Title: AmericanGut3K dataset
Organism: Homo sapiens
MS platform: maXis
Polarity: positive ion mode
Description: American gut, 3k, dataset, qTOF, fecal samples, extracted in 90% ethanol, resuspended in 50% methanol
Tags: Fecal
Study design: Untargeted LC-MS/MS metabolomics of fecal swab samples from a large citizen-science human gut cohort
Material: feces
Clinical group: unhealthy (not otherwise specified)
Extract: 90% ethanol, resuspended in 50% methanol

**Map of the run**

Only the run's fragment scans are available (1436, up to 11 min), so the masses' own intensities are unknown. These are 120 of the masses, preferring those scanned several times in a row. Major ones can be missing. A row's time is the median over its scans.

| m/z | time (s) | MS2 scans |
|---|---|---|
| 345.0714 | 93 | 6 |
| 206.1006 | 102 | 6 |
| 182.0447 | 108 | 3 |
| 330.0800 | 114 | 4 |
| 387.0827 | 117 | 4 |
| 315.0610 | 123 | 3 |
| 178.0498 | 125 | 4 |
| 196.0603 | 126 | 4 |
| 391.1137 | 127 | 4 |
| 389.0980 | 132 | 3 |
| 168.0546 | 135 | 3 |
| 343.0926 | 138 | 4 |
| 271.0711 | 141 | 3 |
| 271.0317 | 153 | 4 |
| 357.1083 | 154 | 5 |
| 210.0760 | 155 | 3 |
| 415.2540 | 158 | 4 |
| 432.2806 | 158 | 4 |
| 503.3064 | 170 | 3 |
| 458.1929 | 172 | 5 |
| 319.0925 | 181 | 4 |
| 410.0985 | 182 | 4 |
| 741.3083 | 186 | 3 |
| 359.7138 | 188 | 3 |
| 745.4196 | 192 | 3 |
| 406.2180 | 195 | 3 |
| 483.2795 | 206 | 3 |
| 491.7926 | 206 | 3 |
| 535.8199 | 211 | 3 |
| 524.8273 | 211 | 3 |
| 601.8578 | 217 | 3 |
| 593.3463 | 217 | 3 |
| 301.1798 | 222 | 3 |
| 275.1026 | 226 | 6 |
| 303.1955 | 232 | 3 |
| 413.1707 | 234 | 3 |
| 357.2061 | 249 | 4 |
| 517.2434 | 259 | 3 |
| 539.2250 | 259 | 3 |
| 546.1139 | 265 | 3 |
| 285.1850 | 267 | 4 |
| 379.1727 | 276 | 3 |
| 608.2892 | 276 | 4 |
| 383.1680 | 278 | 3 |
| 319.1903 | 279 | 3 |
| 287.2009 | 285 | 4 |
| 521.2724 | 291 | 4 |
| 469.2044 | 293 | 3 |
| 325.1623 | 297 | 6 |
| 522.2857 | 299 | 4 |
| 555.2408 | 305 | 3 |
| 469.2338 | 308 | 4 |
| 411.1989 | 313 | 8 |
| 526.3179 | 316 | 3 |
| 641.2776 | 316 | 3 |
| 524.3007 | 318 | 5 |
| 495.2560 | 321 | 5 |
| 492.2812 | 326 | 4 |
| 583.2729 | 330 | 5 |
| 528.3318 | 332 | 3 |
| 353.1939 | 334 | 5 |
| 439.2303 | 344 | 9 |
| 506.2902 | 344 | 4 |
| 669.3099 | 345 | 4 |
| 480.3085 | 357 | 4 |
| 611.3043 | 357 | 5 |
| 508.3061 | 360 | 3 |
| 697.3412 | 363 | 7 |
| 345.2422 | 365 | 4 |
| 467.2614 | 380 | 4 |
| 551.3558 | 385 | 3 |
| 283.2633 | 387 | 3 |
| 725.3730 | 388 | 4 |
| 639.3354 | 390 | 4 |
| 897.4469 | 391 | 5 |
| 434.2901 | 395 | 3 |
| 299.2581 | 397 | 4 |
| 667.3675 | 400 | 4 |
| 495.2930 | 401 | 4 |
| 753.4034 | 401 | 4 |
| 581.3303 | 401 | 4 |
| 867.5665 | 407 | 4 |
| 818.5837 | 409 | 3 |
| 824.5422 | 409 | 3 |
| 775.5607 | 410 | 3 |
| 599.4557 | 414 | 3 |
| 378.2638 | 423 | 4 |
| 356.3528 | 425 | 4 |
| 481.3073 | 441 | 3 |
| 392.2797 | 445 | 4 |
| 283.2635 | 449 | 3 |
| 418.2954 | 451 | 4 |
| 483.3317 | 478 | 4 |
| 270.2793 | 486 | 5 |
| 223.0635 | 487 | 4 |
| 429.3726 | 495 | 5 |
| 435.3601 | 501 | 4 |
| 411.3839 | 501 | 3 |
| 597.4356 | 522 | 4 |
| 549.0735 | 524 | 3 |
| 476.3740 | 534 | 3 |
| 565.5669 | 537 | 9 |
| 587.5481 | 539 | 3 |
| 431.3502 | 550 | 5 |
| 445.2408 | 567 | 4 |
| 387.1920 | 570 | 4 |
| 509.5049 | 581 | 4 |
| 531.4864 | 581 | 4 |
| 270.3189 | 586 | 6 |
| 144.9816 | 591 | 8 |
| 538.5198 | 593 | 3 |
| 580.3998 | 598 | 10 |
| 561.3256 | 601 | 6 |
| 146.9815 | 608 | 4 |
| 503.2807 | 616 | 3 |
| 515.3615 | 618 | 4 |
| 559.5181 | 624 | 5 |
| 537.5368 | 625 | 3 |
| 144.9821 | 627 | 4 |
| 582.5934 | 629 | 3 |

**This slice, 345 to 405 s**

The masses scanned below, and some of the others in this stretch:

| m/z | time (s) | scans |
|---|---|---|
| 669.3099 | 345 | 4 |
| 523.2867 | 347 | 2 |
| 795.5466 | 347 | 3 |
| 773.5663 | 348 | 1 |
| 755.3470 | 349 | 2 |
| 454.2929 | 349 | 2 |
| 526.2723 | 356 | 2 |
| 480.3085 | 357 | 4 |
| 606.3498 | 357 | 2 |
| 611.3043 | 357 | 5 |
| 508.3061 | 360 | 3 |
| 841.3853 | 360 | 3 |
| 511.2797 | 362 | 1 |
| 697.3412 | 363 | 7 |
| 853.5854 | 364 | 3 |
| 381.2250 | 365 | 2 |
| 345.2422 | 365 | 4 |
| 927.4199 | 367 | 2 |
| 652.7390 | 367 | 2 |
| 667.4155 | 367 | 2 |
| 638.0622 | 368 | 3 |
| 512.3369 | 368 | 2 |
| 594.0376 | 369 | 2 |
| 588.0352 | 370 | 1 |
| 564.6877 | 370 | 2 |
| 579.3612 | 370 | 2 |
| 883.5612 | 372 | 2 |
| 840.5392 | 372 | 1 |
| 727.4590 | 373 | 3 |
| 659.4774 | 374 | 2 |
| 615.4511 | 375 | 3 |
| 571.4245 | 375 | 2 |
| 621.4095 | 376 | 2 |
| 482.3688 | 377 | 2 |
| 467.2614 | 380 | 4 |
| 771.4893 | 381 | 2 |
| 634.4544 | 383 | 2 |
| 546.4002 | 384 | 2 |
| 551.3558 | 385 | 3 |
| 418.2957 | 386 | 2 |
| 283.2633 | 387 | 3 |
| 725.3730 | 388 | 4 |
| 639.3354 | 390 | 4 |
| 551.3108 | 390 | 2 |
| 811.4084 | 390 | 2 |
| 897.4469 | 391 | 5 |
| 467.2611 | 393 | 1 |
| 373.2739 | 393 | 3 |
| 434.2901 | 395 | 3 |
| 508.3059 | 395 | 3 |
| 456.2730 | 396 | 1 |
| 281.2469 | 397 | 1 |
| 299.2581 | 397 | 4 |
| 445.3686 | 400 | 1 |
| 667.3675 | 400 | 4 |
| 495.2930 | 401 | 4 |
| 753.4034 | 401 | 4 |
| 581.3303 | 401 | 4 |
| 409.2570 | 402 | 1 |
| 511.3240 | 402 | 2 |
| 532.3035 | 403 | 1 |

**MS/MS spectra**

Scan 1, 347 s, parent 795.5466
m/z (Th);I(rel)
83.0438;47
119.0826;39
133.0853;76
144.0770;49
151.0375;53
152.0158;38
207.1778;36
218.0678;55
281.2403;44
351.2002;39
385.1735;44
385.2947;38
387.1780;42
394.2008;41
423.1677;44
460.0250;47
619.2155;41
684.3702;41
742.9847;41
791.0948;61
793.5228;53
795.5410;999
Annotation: Ion formula probably C39H80NaO14+. This ion alone may not settle the call.

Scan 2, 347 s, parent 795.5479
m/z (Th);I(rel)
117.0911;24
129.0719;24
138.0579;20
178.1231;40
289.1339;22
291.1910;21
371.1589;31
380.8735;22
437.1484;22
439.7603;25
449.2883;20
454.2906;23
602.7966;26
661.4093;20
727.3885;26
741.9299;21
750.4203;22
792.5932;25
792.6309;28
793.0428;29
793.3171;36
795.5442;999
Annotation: Ion formula probably C39H80NaO14+. This ion alone may not settle the call.

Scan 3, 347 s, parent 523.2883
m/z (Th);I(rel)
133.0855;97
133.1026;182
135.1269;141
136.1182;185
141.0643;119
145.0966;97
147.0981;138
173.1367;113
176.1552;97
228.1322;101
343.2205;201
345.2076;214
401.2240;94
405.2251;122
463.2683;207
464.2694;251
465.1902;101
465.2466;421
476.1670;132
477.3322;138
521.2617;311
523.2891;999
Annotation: Ion formula probably C26H44NaO9+. This scan alone may not settle the call.

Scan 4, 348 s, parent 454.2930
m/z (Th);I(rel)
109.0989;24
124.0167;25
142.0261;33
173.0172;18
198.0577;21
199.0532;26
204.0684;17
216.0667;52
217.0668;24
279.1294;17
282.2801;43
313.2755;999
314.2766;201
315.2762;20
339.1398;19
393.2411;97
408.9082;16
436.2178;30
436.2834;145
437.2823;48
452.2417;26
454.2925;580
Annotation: Fragments are those of a lysophosphatidylethanolamine. Mass fits LPE 16:0, C21H44NO7P, as [M+H]+.
Peak assignments: 282.2801: C18H36NO+ | 393.2411: C19H38O6P+ | 436.2834: C21H43NO6P+ | 454.2925: precursor

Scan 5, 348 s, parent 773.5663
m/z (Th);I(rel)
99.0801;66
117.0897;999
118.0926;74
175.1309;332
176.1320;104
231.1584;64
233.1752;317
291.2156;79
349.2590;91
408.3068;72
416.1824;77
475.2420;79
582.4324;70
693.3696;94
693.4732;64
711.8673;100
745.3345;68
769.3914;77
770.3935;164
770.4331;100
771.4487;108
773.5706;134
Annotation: Tentatively CC(O)COC(C)COC(C)COC(C)COC(C)COC(C)COC(C)COC(C)COC(C)COC(C)COC(C)COC(C)COC(C)CO (C39H80O14, [M+H]+). This scan alone may not settle the call.
Structure candidates for C39H80O14 [M+H]+, most likely first: CC(O)COC(C)COC(C)COC(C)COC(C)COC(C)COC(C)COC(C)COC(C)COC(C)COC(C)COC(C)COC(C)CO: 66% | not listed: 34%
Peak assignments: 99.0801: C6H11O+ | 117.0897: C6H13O2+ | 231.1584: C12H23O4+ | 233.1752: C12H25O4+ | 291.2156: C15H31O5+ | 349.2590: C18H37O6+ | 693.4732: C36H69O12+

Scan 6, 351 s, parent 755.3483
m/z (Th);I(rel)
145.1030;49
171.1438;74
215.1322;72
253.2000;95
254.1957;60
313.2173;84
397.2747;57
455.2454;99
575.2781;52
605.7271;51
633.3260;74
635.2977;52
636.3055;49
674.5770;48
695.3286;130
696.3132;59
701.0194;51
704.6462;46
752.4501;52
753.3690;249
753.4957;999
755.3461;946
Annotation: Ion formula probably C35H56NaO16+. This ion alone may not settle the call.

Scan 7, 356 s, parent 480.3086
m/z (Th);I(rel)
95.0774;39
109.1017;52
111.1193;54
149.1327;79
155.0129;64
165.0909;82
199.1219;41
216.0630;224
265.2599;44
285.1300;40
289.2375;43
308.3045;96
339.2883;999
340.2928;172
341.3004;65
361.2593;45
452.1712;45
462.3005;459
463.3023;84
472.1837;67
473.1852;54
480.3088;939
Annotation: Lipid: LPE 18:1 (C23H46NO7P, [M+H]+).
Peak assignments: 109.1017: C8H13+ | 149.1327: C11H17+ | 165.0909: C10H13O2+ | 216.0630: C5H15NO6P+ | 289.2375: C16H33O4+ | 339.2883: C21H39O3+ | 480.3088: precursor

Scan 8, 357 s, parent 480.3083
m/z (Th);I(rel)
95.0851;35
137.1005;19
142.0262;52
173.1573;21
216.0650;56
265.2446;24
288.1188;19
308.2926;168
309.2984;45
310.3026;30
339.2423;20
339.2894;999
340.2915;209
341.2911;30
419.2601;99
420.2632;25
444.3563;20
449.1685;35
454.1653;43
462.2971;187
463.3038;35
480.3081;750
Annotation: lysophosphatidylethanolamine; LPE 18:1; C23H46NO7P; [M+H]+.
Peak assignments: 142.0262: C2H9NO4P+ | 308.2926: C20H38NO+ | 339.2894: C21H39O3+ | 462.2971: C23H45NO6P+ | 480.3081: precursor

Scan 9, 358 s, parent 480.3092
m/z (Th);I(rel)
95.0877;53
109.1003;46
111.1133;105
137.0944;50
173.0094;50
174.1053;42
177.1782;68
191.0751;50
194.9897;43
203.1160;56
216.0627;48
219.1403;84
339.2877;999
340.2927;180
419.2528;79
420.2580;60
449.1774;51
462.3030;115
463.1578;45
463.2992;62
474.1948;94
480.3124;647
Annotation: Fragments are those of a lysophosphatidylethanolamine. Mass fits LPE 18:1, C23H46NO7P, as [M+H]+.
Peak assignments: 109.1003: C8H13+ | 216.0627: C5H15NO6P+ | 339.2877: C21H39O3+ | 419.2528: C21H40O6P+ | 480.3124: precursor

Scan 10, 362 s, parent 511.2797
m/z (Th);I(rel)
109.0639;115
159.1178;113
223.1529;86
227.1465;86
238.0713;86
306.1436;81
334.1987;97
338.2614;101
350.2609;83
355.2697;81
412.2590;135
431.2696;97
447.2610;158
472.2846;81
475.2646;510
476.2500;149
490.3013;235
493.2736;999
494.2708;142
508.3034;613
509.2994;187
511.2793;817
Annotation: Ion formula probably C29H39N2O6+.

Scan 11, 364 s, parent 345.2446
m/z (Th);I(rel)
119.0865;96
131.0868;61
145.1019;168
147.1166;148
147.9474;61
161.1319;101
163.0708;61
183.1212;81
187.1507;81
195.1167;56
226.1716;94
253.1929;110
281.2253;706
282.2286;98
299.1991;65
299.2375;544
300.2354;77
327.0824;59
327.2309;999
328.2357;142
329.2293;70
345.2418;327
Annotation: Composition C22H33O3+; not identified further.
Peak assignments: 145.1019: C11H13+ | 147.1166: C11H15+ | 161.1319: C12H17+ | 253.1929: C19H25+ | 281.2253: C21H29+ | 299.1991: C20H27O2+ | 299.2375: C21H31O+ | 327.2309: C22H31O2+ | 345.2418: precursor

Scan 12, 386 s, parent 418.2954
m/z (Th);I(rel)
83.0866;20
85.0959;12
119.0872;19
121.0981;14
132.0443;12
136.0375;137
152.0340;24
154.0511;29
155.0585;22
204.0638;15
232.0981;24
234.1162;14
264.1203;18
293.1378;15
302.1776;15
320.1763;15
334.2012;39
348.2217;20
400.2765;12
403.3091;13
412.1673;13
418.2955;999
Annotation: Ion formula probably C25H40NO4+. This scan alone may not settle the call.

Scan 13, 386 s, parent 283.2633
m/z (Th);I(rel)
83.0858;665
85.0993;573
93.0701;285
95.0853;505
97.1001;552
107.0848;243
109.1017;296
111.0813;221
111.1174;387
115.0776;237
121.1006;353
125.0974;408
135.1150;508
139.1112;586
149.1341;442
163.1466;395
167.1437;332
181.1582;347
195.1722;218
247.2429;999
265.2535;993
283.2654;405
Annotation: Composition C18H35O2+; not identified further.
Peak assignments: 83.0858: C6H11+ | 93.0701: C7H9+ | 95.0853: C7H11+ | 97.1001: C7H13+ | 107.0848: C8H11+ | 109.1017: C8H13+ | 111.1174: C8H15+ | 121.1006: C9H13+ | 139.1112: C9H15O+ | 167.1437: C11H19O+ | 181.1582: C12H21O+ | 247.2429: C18H31+ | 265.2535: C18H33O+ | 283.2654: precursor

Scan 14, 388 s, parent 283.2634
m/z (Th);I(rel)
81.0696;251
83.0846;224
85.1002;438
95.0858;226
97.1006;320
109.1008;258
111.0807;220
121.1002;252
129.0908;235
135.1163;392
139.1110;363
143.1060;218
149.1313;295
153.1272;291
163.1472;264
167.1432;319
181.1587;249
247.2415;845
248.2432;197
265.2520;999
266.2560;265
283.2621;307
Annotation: Composition C18H35O2+; not identified further.
Peak assignments: 81.0696: C6H9+ | 83.0846: C6H11+ | 85.1002: C6H13+ | 95.0858: C7H11+ | 97.1006: C7H13+ | 109.1008: C8H13+ | 111.0807: C7H11O+ | 121.1002: C9H13+ | 129.0908: C7H13O2+ | 135.1163: C10H15+ | 139.1110: C9H15O+ | 143.1060: C8H15O2+ | 149.1313: C11H17+ | 153.1272: C10H17O+ | 167.1432: C11H19O+ | 181.1587: C12H21O+ | 247.2415: C18H31+ | 265.2520: C18H33O+ | 283.2621: precursor

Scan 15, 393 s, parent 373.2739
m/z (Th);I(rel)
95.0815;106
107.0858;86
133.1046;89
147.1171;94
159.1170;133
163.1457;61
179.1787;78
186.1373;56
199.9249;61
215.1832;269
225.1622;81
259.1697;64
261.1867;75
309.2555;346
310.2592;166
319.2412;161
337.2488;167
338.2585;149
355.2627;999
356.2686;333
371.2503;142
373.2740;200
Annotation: Composition C24H37O3+; not identified further.
Peak assignments: 107.0858: C8H11+ | 147.1171: C11H15+ | 159.1170: C12H15+ | 179.1787: C13H23+ | 225.1622: C17H21+ | 259.1697: C17H23O2+ | 309.2555: C23H33+ | 319.2412: C24H31+ | 338.2585: C24H34O+• | 355.2627: C24H35O2+ | 373.2740: precursor

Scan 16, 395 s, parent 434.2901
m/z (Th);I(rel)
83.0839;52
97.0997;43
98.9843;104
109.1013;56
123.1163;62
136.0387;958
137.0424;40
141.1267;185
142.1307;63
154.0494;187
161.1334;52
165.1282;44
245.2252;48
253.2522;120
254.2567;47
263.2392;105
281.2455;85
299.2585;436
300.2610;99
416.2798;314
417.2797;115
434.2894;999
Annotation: Likely formula C25H39NO5 ([M+H]+, ion C25H40NO5+).
Peak assignments: 109.1013: C8H13+ | 123.1163: C9H15+ | 136.0387: C7H6NO2+ | 141.1267: C9H17O+ | 154.0494: C7H8NO3+ | 245.2252: C18H29+ | 253.2522: C17H33O+ | 281.2455: C18H33O2+ | 299.2585: C18H35O3+ | 416.2798: C25H38NO4+ | 434.2894: precursor

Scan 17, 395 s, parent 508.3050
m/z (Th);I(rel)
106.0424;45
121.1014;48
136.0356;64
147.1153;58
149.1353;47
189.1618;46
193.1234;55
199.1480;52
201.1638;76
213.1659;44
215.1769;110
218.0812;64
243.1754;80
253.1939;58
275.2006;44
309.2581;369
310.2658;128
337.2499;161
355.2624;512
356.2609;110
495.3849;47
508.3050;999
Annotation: Fragments with one fitting formula: 121.1014 C9H13+. No confident formula. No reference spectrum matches.

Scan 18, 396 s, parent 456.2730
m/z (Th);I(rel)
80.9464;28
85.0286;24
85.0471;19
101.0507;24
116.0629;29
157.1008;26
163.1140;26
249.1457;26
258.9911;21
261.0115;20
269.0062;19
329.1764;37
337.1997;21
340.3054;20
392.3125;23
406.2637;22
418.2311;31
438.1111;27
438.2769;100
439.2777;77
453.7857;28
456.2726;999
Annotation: Elutes with scan 16, and together they fit one molecule, C25H39NO5, as [M+H]+ there and [M+Na]+ here. The ion is then C25H39NNaO5+.

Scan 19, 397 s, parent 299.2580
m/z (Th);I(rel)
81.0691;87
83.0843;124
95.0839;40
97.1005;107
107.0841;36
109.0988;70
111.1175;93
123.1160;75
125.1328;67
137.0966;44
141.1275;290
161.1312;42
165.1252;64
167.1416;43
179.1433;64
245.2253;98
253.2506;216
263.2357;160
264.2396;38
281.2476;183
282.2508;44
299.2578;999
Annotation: Composition C18H35O3+; not identified further.
Peak assignments: 81.0691: C6H9+ | 97.1005: C7H13+ | 111.1175: C8H15+ | 123.1160: C9H15+ | 125.1328: C9H17+ | 137.0966: C9H13O+ | 141.1275: C9H17O+ | 161.1312: C12H17+ | 167.1416: C11H19O+ | 245.2253: C18H29+ | 253.2506: C17H33O+ | 263.2357: C18H31O+ | 281.2476: C18H33O2+ | 299.2578: precursor

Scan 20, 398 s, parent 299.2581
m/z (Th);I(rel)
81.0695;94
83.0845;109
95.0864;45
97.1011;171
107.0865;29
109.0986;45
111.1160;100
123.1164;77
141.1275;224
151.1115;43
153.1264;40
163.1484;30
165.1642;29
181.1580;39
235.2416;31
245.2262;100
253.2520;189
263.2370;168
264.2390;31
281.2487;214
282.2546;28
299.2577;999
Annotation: Level 3: related to FA 18:2, with +H2O (+18.0106 Da). That gives C18H35O3+. The scaffold is a hypothesis.
Peak assignments: 81.0695: C6H9+ | 83.0845: C6H11+ | 97.1011: C7H13+ | 111.1160: C8H15+ | 123.1164: C9H15+ | 141.1275: C9H17O+ | 151.1115: C10H15O+ | 153.1264: C10H17O+ | 163.1484: C12H19+ | 165.1642: C12H21+ | 181.1580: C12H21O+ | 245.2262: C18H29+ | 263.2370: C18H31O+ | 281.2487: C18H33O2+ | 299.2577: precursor

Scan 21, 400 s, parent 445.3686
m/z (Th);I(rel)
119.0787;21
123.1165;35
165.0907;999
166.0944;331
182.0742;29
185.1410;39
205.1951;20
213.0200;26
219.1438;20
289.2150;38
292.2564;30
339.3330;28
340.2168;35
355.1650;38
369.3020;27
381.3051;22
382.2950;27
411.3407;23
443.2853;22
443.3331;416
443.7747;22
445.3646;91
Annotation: Likely formula C29H48O3 ([M+H]+, ion C29H49O3+). This scan alone may not settle the call.
Peak assignments: 165.0907: C10H13O2+ | 445.3646: precursor

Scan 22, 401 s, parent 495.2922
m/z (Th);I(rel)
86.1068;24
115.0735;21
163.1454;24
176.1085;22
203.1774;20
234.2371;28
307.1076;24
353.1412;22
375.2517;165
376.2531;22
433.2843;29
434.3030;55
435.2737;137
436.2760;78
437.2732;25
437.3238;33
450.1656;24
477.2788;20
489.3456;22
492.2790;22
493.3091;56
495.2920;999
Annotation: Ion formula probably C25H44NaO8+.

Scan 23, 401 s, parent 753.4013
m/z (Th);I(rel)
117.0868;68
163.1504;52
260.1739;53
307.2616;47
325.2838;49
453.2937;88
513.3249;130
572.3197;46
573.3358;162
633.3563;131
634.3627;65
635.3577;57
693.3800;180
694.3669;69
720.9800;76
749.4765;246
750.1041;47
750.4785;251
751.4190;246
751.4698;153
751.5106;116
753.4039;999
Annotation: Losses from the precursor: C2H4O2 to 693.3800, C6H12O6 to 573.3358. No confident formula. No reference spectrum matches.

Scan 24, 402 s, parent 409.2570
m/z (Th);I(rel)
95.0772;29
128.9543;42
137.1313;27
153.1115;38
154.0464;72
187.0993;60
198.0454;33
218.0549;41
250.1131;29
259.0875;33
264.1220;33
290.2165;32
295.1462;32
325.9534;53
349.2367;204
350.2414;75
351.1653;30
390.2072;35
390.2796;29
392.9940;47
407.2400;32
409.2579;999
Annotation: Ion formula probably C21H38NaO6+. This scan alone may not settle the call.

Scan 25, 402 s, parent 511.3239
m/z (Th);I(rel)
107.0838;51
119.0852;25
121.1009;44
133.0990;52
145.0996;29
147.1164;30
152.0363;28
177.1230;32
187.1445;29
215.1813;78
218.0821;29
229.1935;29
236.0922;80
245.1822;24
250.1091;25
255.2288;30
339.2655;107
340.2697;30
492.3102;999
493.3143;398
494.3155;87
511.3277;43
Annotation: Likely formula C31H45NO6 ([M+H-H2O]+, ion C31H44NO5+). What was isolated is the M+1 isotope of that ion.

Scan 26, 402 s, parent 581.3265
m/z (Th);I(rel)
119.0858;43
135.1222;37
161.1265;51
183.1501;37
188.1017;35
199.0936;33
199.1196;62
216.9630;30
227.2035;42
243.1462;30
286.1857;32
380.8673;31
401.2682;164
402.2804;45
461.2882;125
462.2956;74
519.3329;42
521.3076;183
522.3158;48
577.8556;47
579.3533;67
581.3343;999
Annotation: Fragments with one fitting formula: 119.0858 C9H11+. No confident formula. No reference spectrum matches.

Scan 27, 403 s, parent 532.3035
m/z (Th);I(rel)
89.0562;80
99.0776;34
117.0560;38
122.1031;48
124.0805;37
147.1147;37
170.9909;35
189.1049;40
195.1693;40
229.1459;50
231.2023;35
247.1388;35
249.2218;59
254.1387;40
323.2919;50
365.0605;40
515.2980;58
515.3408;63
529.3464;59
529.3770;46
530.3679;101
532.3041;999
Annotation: Ion formula probably C31H43NNaO5+. This ion alone may not settle the call.

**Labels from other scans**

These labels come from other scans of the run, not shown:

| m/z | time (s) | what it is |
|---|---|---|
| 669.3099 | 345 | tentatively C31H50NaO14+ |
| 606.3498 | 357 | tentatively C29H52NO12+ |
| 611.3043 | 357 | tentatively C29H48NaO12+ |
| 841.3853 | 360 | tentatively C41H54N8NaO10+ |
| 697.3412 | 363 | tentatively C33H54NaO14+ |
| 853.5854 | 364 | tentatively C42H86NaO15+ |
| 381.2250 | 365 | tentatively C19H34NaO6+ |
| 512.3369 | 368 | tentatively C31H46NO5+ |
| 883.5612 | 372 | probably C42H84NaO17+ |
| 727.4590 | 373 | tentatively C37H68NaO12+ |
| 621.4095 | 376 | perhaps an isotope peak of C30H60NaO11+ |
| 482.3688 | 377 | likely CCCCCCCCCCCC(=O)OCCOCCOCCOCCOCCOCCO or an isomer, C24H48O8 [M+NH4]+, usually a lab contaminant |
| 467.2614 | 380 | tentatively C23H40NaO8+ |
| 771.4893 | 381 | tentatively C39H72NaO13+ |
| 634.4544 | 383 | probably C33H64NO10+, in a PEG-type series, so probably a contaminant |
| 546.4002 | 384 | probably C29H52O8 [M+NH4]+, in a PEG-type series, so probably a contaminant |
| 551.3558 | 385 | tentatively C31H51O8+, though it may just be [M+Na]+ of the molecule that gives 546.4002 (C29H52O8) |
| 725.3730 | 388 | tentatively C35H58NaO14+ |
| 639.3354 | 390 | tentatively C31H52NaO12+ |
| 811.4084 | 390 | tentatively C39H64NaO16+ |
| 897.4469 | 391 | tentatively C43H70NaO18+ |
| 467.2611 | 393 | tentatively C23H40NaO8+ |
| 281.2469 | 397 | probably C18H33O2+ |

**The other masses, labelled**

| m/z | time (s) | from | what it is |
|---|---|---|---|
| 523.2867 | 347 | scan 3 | tentatively C26H44NaO9+ |
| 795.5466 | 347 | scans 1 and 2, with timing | probably [M+Na]+ of the molecule that gives 773.5663 (C39H80O14), usually a lab contaminant |
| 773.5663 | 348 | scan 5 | tentatively CC(O)COC(C)COC(C)COC(C)COC(C)COC(C)COC(C)COC(C)COC(C)COC(C)COC(C)COC(C)COC(C)CO, C39H80O14 [M+H]+, usually a lab contaminant |
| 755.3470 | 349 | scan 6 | tentatively C35H56NaO16+ |
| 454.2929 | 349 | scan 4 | LPE 16:0, C21H44NO7P [M+H]+ |
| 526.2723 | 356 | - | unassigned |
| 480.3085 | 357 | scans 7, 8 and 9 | LPE 18:1, C23H46NO7P [M+H]+ |
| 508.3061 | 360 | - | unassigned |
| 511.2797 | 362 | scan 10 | tentatively C29H39N2O6+ |
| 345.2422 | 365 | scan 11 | C22H33O3+ |
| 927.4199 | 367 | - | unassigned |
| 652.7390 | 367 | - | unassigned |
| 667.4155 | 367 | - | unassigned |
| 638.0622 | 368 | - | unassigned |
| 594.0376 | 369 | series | probably a PEG-type polymer or detergent, one of a series with steps of C2H4O |
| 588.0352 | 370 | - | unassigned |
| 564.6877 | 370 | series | probably a PEG-type polymer or detergent, one of a series with steps of C2H4O |
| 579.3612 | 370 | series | probably a PEG-type polymer or detergent, one of a series with steps of C2H4O |
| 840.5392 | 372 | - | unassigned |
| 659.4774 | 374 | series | probably a PEG-type polymer or detergent, one of a series with steps of C2H4O |
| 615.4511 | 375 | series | probably a PEG-type polymer or detergent, one of a series with steps of C2H4O |
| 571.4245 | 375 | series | probably a PEG-type polymer or detergent, one of a series with steps of C2H4O |
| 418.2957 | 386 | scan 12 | tentatively C25H40NO4+ |
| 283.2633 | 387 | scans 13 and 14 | C18H35O2+ |
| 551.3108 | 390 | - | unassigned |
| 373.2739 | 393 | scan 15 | C24H37O3+ |
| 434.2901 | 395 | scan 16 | probably C25H39NO5 [M+H]+ |
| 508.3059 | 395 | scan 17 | unassigned |
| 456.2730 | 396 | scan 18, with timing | probably [M+Na]+ of the molecule that gives 434.2901 (C25H39NO5) |
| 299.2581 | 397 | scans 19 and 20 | C18H35O3+ |
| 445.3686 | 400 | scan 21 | probably C29H48O3 [M+H]+ |
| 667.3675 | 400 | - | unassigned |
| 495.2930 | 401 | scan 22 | tentatively C25H44NaO8+ |
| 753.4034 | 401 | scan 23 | unassigned |
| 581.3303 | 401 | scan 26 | unassigned |
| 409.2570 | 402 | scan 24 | tentatively C21H38NaO6+ |
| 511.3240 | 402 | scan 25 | perhaps an isotope peak of C31H44NO5+ |
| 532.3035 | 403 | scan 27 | tentatively C31H43NNaO5+ |

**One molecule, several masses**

- At 348 s, 2 masses probably come from one molecule, tentatively CC(O)COC(C)COC(C)COC(C)COC(C)COC(C)COC(C)COC(C)COC(C)COC(C)COC(C)COC(C)COC(C)CO (C39H80O14), usually a lab contaminant: 773.5663 [M+H]+ and 795.5466 [M+Na]+.
- At 395 s, 2 masses probably come from one molecule, C25H39NO5: 434.2901 [M+H]+ and 456.2730 [M+Na]+.